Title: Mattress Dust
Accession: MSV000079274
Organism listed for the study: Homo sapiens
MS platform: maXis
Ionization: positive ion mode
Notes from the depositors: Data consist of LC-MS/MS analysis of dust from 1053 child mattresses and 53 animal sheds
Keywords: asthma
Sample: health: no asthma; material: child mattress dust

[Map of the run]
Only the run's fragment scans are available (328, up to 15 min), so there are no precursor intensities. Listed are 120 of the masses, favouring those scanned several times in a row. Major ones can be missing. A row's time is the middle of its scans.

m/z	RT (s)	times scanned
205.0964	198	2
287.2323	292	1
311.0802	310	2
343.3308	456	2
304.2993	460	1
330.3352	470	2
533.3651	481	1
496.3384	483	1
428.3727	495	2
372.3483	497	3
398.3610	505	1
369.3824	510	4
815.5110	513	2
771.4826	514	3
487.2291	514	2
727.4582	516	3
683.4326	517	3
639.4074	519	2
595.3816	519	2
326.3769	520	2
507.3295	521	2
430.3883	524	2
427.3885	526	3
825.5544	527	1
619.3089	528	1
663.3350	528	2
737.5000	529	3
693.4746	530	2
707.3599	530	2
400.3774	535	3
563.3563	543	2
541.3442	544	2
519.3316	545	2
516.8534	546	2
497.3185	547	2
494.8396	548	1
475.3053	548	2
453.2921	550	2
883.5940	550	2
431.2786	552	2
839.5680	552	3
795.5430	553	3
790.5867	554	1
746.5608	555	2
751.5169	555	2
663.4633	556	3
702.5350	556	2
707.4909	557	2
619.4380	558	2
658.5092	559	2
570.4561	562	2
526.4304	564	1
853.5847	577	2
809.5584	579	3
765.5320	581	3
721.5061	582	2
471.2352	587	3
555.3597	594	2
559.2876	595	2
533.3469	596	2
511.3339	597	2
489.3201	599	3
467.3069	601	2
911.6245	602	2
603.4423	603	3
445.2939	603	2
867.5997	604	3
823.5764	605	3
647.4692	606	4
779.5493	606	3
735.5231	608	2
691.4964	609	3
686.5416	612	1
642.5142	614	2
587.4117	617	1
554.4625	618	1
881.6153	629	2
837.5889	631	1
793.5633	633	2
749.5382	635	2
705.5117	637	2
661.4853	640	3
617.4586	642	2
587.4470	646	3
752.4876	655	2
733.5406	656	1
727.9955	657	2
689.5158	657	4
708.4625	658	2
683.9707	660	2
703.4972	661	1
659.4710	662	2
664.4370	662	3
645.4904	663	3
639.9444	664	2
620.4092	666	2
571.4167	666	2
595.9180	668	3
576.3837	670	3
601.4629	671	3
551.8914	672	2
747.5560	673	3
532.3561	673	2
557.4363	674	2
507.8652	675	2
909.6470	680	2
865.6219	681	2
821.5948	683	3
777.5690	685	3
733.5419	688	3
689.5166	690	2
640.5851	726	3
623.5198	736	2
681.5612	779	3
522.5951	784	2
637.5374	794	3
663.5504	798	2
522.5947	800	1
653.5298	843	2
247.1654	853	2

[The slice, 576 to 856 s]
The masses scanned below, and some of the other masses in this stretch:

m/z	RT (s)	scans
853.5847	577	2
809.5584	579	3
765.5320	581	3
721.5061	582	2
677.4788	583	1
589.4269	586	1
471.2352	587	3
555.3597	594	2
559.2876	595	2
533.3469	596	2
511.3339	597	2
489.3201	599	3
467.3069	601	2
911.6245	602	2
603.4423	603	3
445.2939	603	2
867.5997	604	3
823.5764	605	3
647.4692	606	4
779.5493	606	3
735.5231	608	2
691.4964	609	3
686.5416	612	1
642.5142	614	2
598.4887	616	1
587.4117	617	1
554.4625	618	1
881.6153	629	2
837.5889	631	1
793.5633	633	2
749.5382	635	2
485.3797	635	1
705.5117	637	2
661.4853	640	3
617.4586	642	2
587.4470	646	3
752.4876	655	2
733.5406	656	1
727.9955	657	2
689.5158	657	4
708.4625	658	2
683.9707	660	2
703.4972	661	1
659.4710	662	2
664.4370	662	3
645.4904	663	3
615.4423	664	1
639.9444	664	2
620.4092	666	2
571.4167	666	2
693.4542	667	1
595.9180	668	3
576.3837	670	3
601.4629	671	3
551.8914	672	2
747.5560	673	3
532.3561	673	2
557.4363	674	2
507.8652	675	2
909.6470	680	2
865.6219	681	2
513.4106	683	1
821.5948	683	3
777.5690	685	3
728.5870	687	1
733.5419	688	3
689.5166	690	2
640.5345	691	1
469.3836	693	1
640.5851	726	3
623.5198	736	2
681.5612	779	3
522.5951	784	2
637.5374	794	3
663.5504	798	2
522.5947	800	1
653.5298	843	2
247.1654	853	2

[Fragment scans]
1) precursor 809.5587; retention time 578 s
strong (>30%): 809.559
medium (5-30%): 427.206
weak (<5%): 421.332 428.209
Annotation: Ion formula probably C40H82NaO14+. This ion alone may not settle the call.

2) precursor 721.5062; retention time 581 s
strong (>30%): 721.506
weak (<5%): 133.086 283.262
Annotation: C36H74NaO12+; most likely C36H74O12 as [M+Na]+. No structure assigned. This ion alone may not settle the call. Estimated probability 0.79.
Fragment ions:
133.086 = C6H13O3+
283.262 = C18H35O2+
721.506 = precursor

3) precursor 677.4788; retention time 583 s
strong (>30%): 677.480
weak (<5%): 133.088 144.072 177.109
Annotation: The ion is C34H70NaO11+. This ion alone may not settle the call.

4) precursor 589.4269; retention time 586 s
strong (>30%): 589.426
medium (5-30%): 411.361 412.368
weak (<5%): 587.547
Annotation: Tentatively CCCCCCCCCCCCCCOCCOCCOCCOCCOCCOCCOCCOCCO or a related isomer (C30H62O9, [M+Na]+). A better scan would help confirm this. Estimated probability 0.58.

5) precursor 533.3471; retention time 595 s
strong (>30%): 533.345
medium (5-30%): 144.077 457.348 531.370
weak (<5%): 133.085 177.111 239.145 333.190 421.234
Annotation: Tentative formulas, best first: C31H49O7+ 0.37.

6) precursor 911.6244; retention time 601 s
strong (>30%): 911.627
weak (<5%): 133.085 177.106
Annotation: C45H92NaO16+; most likely C45H92O16 as [M+Na]+. No structure assigned. This ion alone may not settle the call. Estimated probability 0.87.
Fragment ions:
133.085 = C6H13O3+
911.627 = precursor

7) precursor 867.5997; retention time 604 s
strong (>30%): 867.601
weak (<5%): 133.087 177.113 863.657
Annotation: Tentatively CCCCCCCCCCCCCCCOCCOCCOCCOCCOCCOCCOCCOCCOCCOCCOCCOCCOCCOCCO or a related isomer (C43H88O15, [M+Na]+). Estimated probability 0.54.
Fragment ions:
133.087 = C6H13O3+
867.601 = precursor

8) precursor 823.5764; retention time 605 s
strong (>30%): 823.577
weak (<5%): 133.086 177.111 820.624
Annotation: C41H84NaO14+; most likely C41H84O14 as [M+Na]+. No structure assigned. Estimated probability 0.83. Class: Organooxygen compounds. This ion alone may not settle the call.
Fragment ions:
133.086 = C6H13O3+
823.577 = precursor

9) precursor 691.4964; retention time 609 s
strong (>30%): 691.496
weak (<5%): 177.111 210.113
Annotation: Ion formula probably C35H72NaO11+. A better scan would help confirm this.

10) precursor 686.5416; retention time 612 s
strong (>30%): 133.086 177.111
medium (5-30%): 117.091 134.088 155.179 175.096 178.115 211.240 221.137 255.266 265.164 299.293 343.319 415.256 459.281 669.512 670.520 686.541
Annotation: C35H76NO11+; most likely C35H72O11 as [M+NH4]+. No structure assigned. Estimated probability 0.88.
Structure candidates for C35H72O11 [M+NH4]+, most likely first:
52% CCCCCCCCCCCCCCCOCCOCCOCCOCCOCCOCCOCCOCCOCCOCCO
48% other
Fragment ions:
117.091 = C6H13O2+
133.086 = C6H13O3+
155.179 = C11H23+
175.096 = C8H15O4+
211.240 = C15H31+
221.137 = C10H21O5+
255.266 = C17H35O+
265.164 = C12H25O6+
299.293 = C19H39O2+
343.319 = C21H43O3+
415.256 = C18H39O10+
459.281 = C20H43O11+
669.512 = C35H73O11+ (loss of NH3)
686.541 = precursor

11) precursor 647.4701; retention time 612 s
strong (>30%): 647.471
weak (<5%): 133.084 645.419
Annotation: C33H68NaO10+; most likely C33H68O10 as [M+Na]+. No structure assigned. A better scan would help confirm this. Estimated probability 0.72.
Structure candidates for C33H68O10 [M+Na]+, most likely first:
17% CCCCCCCCCCCCCCCOCCOCCOCCOCCOCCOCCOCCOCCOCCO
7% CCCCCCCCCCCCOCC(C)OCC(C)OCC(C)OCCOCCOCCOCCOCCOCCO
6% CCCCCCCCCCCCCOCCOCCOCCOCCOCCOCCOCCOCCOCCOCC
70% other
Fragment ions:
133.084 = C6H13O3+
647.471 = precursor

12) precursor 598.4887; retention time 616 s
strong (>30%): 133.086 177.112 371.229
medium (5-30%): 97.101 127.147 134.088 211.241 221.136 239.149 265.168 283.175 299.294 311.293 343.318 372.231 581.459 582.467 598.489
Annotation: Tentatively CCCCCCCCCCCCCCCOCCOCCOCCOCCOCCOCCOCCOCCO or a related isomer (C31H64O9, [M+NH4]+). Estimated probability 0.51.
Structure candidates for C31H64O9 [M+NH4]+, most likely first:
41% CCCCCCCCCCCCCCCOCCOCCOCCOCCOCCOCCOCCOCCO
59% other
Fragment ions:
97.101 = C7H13+
127.147 = C9H19+
211.241 = C15H31+
239.149 = C10H23O6+
283.175 = C12H27O7+
299.294 = C19H39O2+
311.293 = C20H39O2+
371.229 = C16H35O9+
581.459 = C31H65O9+ (loss of NH3)
598.489 = precursor

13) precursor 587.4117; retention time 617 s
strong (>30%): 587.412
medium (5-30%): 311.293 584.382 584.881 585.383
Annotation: The ion is C30H60NaO9+. This ion alone may not settle the call.

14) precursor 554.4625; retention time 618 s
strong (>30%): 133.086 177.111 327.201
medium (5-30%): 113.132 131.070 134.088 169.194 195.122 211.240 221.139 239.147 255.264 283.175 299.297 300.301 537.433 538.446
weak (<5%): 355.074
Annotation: Tentatively CCCCCCCCCCCCCCCOCCOCCOCCOCCOCCOCCOCCO or a related isomer (C29H60O8, [M+NH4]+). Estimated probability 0.54.
Fragment ions:
113.132 = C8H17+
131.070 = C6H11O3+
169.194 = C12H25+
195.122 = C8H19O5+
211.240 = C15H31+
239.147 = C10H23O6+
283.175 = C12H27O7+
299.297 = C19H39O2+
327.201 = C14H31O8+
537.433 = C29H61O8+ (loss of NH3)

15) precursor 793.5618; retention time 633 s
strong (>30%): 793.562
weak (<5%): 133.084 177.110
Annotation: Tentatively CCCCCCCCCCCCCCCCOCCOCCOCCOCCOCCOCCOCCOCCOCCOCCOCCOCCO or a related isomer (C40H82O13, [M+Na]+). This ion alone may not settle the call. Estimated probability 0.50.

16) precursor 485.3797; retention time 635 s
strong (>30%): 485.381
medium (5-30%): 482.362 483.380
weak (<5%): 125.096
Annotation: Ion formula probably C26H54NaO6+. This ion alone may not settle the call.

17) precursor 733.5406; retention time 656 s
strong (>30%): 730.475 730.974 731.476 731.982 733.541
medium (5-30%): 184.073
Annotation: Ion formula probably C38H78NaO11+. A better scan would help confirm this. Some main peaks are unassigned, so the spectrum may be mixed.

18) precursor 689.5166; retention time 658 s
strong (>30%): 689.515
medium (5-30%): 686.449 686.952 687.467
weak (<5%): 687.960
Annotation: Ion formula probably C36H74NaO10+. This ion alone may not settle the call.

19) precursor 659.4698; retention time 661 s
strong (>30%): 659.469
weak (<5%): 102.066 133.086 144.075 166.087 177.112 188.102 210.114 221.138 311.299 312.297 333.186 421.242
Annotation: Ion formula probably C34H68NaO10+. A better scan would help confirm this.

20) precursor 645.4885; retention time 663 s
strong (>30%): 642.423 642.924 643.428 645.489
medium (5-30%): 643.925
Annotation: Ion formula probably C34H70NaO9+. This ion alone may not settle the call. Some main peaks are unassigned, so the spectrum may be mixed.

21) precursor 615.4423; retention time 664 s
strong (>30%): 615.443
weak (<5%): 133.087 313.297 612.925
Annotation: Ion formula probably C32H64NaO9+. This ion alone may not settle the call.

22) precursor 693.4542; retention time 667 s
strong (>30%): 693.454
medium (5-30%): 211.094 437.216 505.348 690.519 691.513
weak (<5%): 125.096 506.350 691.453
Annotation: Ion formula probably C37H66NaO10+.
Fragment ions:
125.096 = C8H13O+
211.094 = C9H16NaO4+
437.216 = C21H34NaO8+
693.454 = precursor

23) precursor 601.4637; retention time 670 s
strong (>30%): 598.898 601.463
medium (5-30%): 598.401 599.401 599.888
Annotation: The ion is C32H66NaO8+. This ion alone may not settle the call.

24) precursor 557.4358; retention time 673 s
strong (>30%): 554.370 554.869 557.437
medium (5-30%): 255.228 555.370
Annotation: The ion is C30H62NaO7+. This ion alone may not settle the call.

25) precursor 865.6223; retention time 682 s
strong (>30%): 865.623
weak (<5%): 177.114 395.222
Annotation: Ion formula probably C44H90NaO14+. This ion alone may not settle the call. Estimated probability 0.72.

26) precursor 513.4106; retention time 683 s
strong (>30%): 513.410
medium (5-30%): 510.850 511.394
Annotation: The ion is C28H58NaO6+. This ion alone may not settle the call.

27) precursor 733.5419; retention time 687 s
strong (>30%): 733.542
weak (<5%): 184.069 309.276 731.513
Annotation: Tentatively CCCCCCCCCCCCCCCCCCOCCOCCOCCOCCOCCOCCOCCOCCOCCOCCO or a related isomer (C38H78O11, [M+Na]+). This ion alone may not settle the call. Estimated probability 0.51.

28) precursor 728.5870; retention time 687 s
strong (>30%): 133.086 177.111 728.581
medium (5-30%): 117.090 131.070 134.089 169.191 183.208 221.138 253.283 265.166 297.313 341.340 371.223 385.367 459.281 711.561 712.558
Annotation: Elutes with scan 27, and together they fit one molecule, C38H78O11, as [M+Na]+ there and [M+NH4]+ here. So this ion is probably C38H82NO11+.
Structure candidates for C38H78O11 [M+NH4]+, most likely first:
31% CCCCCCCCCCCCCCCCCCOCCOCCOCCOCCOCCOCCOCCOCCOCCOCCO
69% other
Fragment ions:
117.090 = C6H13O2+
131.070 = C6H11O3+
183.208 = C13H27+
265.166 = C12H25O6+
297.313 = C20H41O+
341.340 = C22H45O2+
385.367 = C24H49O3+
459.281 = C20H43O11+
711.561 = C38H79O11+ (loss of NH3)
712.558 = C37H78NO11+ (loss of CH4)
728.581 = precursor

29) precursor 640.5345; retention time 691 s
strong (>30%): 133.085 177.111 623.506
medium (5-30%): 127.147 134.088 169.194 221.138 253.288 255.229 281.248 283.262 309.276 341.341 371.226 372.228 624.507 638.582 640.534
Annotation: Tentatively CCCCCCCCCCCCCCCCCCOCCOCCOCCOCCOCCOCCOCCOCCO or a related isomer (C34H70O9, [M+NH4]+). Estimated probability 0.50.
Fragment ions:
127.147 = C9H19+
169.194 = C12H25+
253.288 = C18H37+
281.248 = C18H33O2+
283.262 = C18H35O2+
309.276 = C20H37O2+
341.341 = C22H45O2+
371.226 = C16H35O9+
623.506 = C34H71O9+ (loss of NH3)
640.534 = precursor

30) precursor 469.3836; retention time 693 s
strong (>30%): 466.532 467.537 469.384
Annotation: Ion formula probably C26H54NaO5+. This ion alone may not settle the call.

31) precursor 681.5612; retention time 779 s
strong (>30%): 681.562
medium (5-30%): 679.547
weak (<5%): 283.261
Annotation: Reads as inorganic or metal-containing ion. A better scan would help confirm this. Estimated probability 0.73.

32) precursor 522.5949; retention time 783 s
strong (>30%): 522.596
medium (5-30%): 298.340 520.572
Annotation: The ion is C36H76N+. A better scan would help confirm this.

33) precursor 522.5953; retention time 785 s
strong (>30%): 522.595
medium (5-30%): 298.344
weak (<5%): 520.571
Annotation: The ion is C36H76N+. A better scan would help confirm this. Estimated probability 0.97.
Fragment ions:
298.344 = C20H44N+
522.595 = precursor

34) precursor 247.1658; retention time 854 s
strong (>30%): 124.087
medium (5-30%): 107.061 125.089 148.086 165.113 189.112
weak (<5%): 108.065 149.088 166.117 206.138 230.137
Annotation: Ion formula probably C12H19N6+. Estimated probability 0.74.
Fragment ions:
107.061 = C6H7N2+
124.087 = C6H10N3+
148.086 = C8H10N3+ (loss of C4H9N3)
165.113 = C8H13N4+ (loss of C4H6N2)
189.112 = C10H13N4+ (loss of C2H6N2)

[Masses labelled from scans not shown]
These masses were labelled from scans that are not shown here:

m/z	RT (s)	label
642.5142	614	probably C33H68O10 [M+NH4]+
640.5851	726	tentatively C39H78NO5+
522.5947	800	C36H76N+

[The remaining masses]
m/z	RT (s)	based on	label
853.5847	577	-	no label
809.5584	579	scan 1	tentatively C40H82NaO14+
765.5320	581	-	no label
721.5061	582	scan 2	probably C36H74O12 [M+Na]+
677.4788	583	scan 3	probably C34H70NaO11+
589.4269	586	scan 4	tentatively CCCCCCCCCCCCCCOCCOCCOCCOCCOCCOCCOCCOCCO or an isomer, C30H62O9 [M+Na]+, usually a lab contaminant
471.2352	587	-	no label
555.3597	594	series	likely an ethoxylated polymer, in a series with steps of C2H4O
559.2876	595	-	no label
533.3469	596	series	likely an ethoxylated polymer, in a series with steps of C2H4O
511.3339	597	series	likely an ethoxylated polymer, in a series with steps of C2H4O
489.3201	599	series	likely an ethoxylated polymer, in a series with steps of C2H4O
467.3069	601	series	likely an ethoxylated polymer, in a series with steps of C2H4O
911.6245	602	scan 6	probably C45H92O16 [M+Na]+, in a PEG-type series, so probably a contaminant
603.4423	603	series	likely an ethoxylated polymer, in a series with steps of C2H4O
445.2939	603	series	likely an ethoxylated polymer, in a series with steps of C2H4O
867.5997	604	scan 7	tentatively CCCCCCCCCCCCCCCOCCOCCOCCOCCOCCOCCOCCOCCOCCOCCOCCOCCOCCOCCO or an isomer, C43H88O15 [M+Na]+, usually a lab contaminant
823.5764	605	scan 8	probably C41H84O14 [M+Na]+, in a PEG-type series, so probably a contaminant
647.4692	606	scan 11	probably C33H68O10 [M+Na]+, in a PEG-type series, so probably a contaminant
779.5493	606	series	likely an ethoxylated polymer, in a series with steps of C2H4O
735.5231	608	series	likely an ethoxylated polymer, in a series with steps of C2H4O
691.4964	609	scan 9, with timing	probably [M+Na]+ of the molecule that gives 686.5416 (C35H72O11)
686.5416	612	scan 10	probably C35H72O11 [M+NH4]+
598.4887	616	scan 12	tentatively CCCCCCCCCCCCCCCOCCOCCOCCOCCOCCOCCOCCOCCO or an isomer, C31H64O9 [M+NH4]+, usually a lab contaminant
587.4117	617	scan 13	probably C30H60NaO9+
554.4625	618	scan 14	tentatively CCCCCCCCCCCCCCCOCCOCCOCCOCCOCCOCCOCCO or an isomer, C29H60O8 [M+NH4]+, usually a lab contaminant
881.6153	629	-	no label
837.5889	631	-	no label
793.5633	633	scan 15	tentatively CCCCCCCCCCCCCCCCOCCOCCOCCOCCOCCOCCOCCOCCOCCOCCOCCOCCO or an isomer, C40H82O13 [M+Na]+, usually a lab contaminant
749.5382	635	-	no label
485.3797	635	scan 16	tentatively C26H54NaO6+
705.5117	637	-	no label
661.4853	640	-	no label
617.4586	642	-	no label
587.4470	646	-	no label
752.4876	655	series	likely an ethoxylated polymer, in a series with steps of C2H4O
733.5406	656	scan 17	tentatively C38H78NaO11+ (the spectrum may be mixed), in a PEG-type series, so probably a contaminant
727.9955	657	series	likely an ethoxylated polymer, in a series with steps of C2H4O
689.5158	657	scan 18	tentatively C36H74NaO10+, in a PEG-type series, so probably a contaminant
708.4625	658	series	likely an ethoxylated polymer, in a series with steps of C2H4O
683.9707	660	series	likely an ethoxylated polymer, in a series with steps of C2H4O
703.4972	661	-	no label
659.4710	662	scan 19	tentatively C34H68NaO10+
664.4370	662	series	likely an ethoxylated polymer, in a series with steps of C2H4O
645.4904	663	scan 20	tentatively C34H70NaO9+ (the spectrum may be mixed), in a PEG-type series, so probably a contaminant
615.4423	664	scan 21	tentatively C32H64NaO9+
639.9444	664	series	likely an ethoxylated polymer, in a series with steps of C2H4O
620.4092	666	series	likely an ethoxylated polymer, in a series with steps of C2H4O
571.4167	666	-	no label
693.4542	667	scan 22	tentatively C37H66NaO10+
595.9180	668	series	likely an ethoxylated polymer, in a series with steps of C2H4O
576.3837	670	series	likely an ethoxylated polymer, in a series with steps of C2H4O
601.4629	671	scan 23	probably C32H66NaO8+, in a PEG-type series, so probably a contaminant
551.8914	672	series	likely an ethoxylated polymer, in a series with steps of C2H4O
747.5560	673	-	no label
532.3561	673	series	likely an ethoxylated polymer, in a series with steps of C2H4O
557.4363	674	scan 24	probably C30H62NaO7+, in a PEG-type series, so probably a contaminant
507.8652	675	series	likely an ethoxylated polymer, in a series with steps of C2H4O
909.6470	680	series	likely an ethoxylated polymer, in a series with steps of C2H4O
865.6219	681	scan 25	tentatively C44H90NaO14+, in a PEG-type series, so probably a contaminant
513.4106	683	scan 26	probably C28H58NaO6+, in a PEG-type series, so probably a contaminant
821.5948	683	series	likely an ethoxylated polymer, in a series with steps of C2H4O
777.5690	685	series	likely an ethoxylated polymer, in a series with steps of C2H4O
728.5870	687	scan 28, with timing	probably [M+NH4]+ of the molecule that gives 733.5419 (C38H78O11), usually a lab contaminant
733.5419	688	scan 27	tentatively CCCCCCCCCCCCCCCCCCOCCOCCOCCOCCOCCOCCOCCOCCOCCOCCO or an isomer, C38H78O11 [M+Na]+, usually a lab contaminant
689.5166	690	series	likely an ethoxylated polymer, in a series with steps of C2H4O
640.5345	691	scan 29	tentatively CCCCCCCCCCCCCCCCCCOCCOCCOCCOCCOCCOCCOCCOCCO or an isomer, C34H70O9 [M+NH4]+, usually a lab contaminant
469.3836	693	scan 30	tentatively C26H54NaO5+, in a PEG-type series, so probably a contaminant
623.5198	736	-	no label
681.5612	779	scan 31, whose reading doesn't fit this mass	no label
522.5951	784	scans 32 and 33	probably C36H76N+
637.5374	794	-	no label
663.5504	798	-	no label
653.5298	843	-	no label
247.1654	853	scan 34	tentatively C12H19N6+

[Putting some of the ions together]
- At 612 s, 2 masses probably come from one molecule, C35H72O11: 686.5416 [M+NH4]+ and 691.4964 [M+Na]+.
- At 688 s, 2 masses probably come from one molecule, tentatively CCCCCCCCCCCCCCCCCCOCCOCCOCCOCCOCCOCCOCCOCCOCCOCCO or an isomer (C38H78O11), usually a lab contaminant: 733.5419 [M+Na]+ and 728.5870 [M+NH4]+.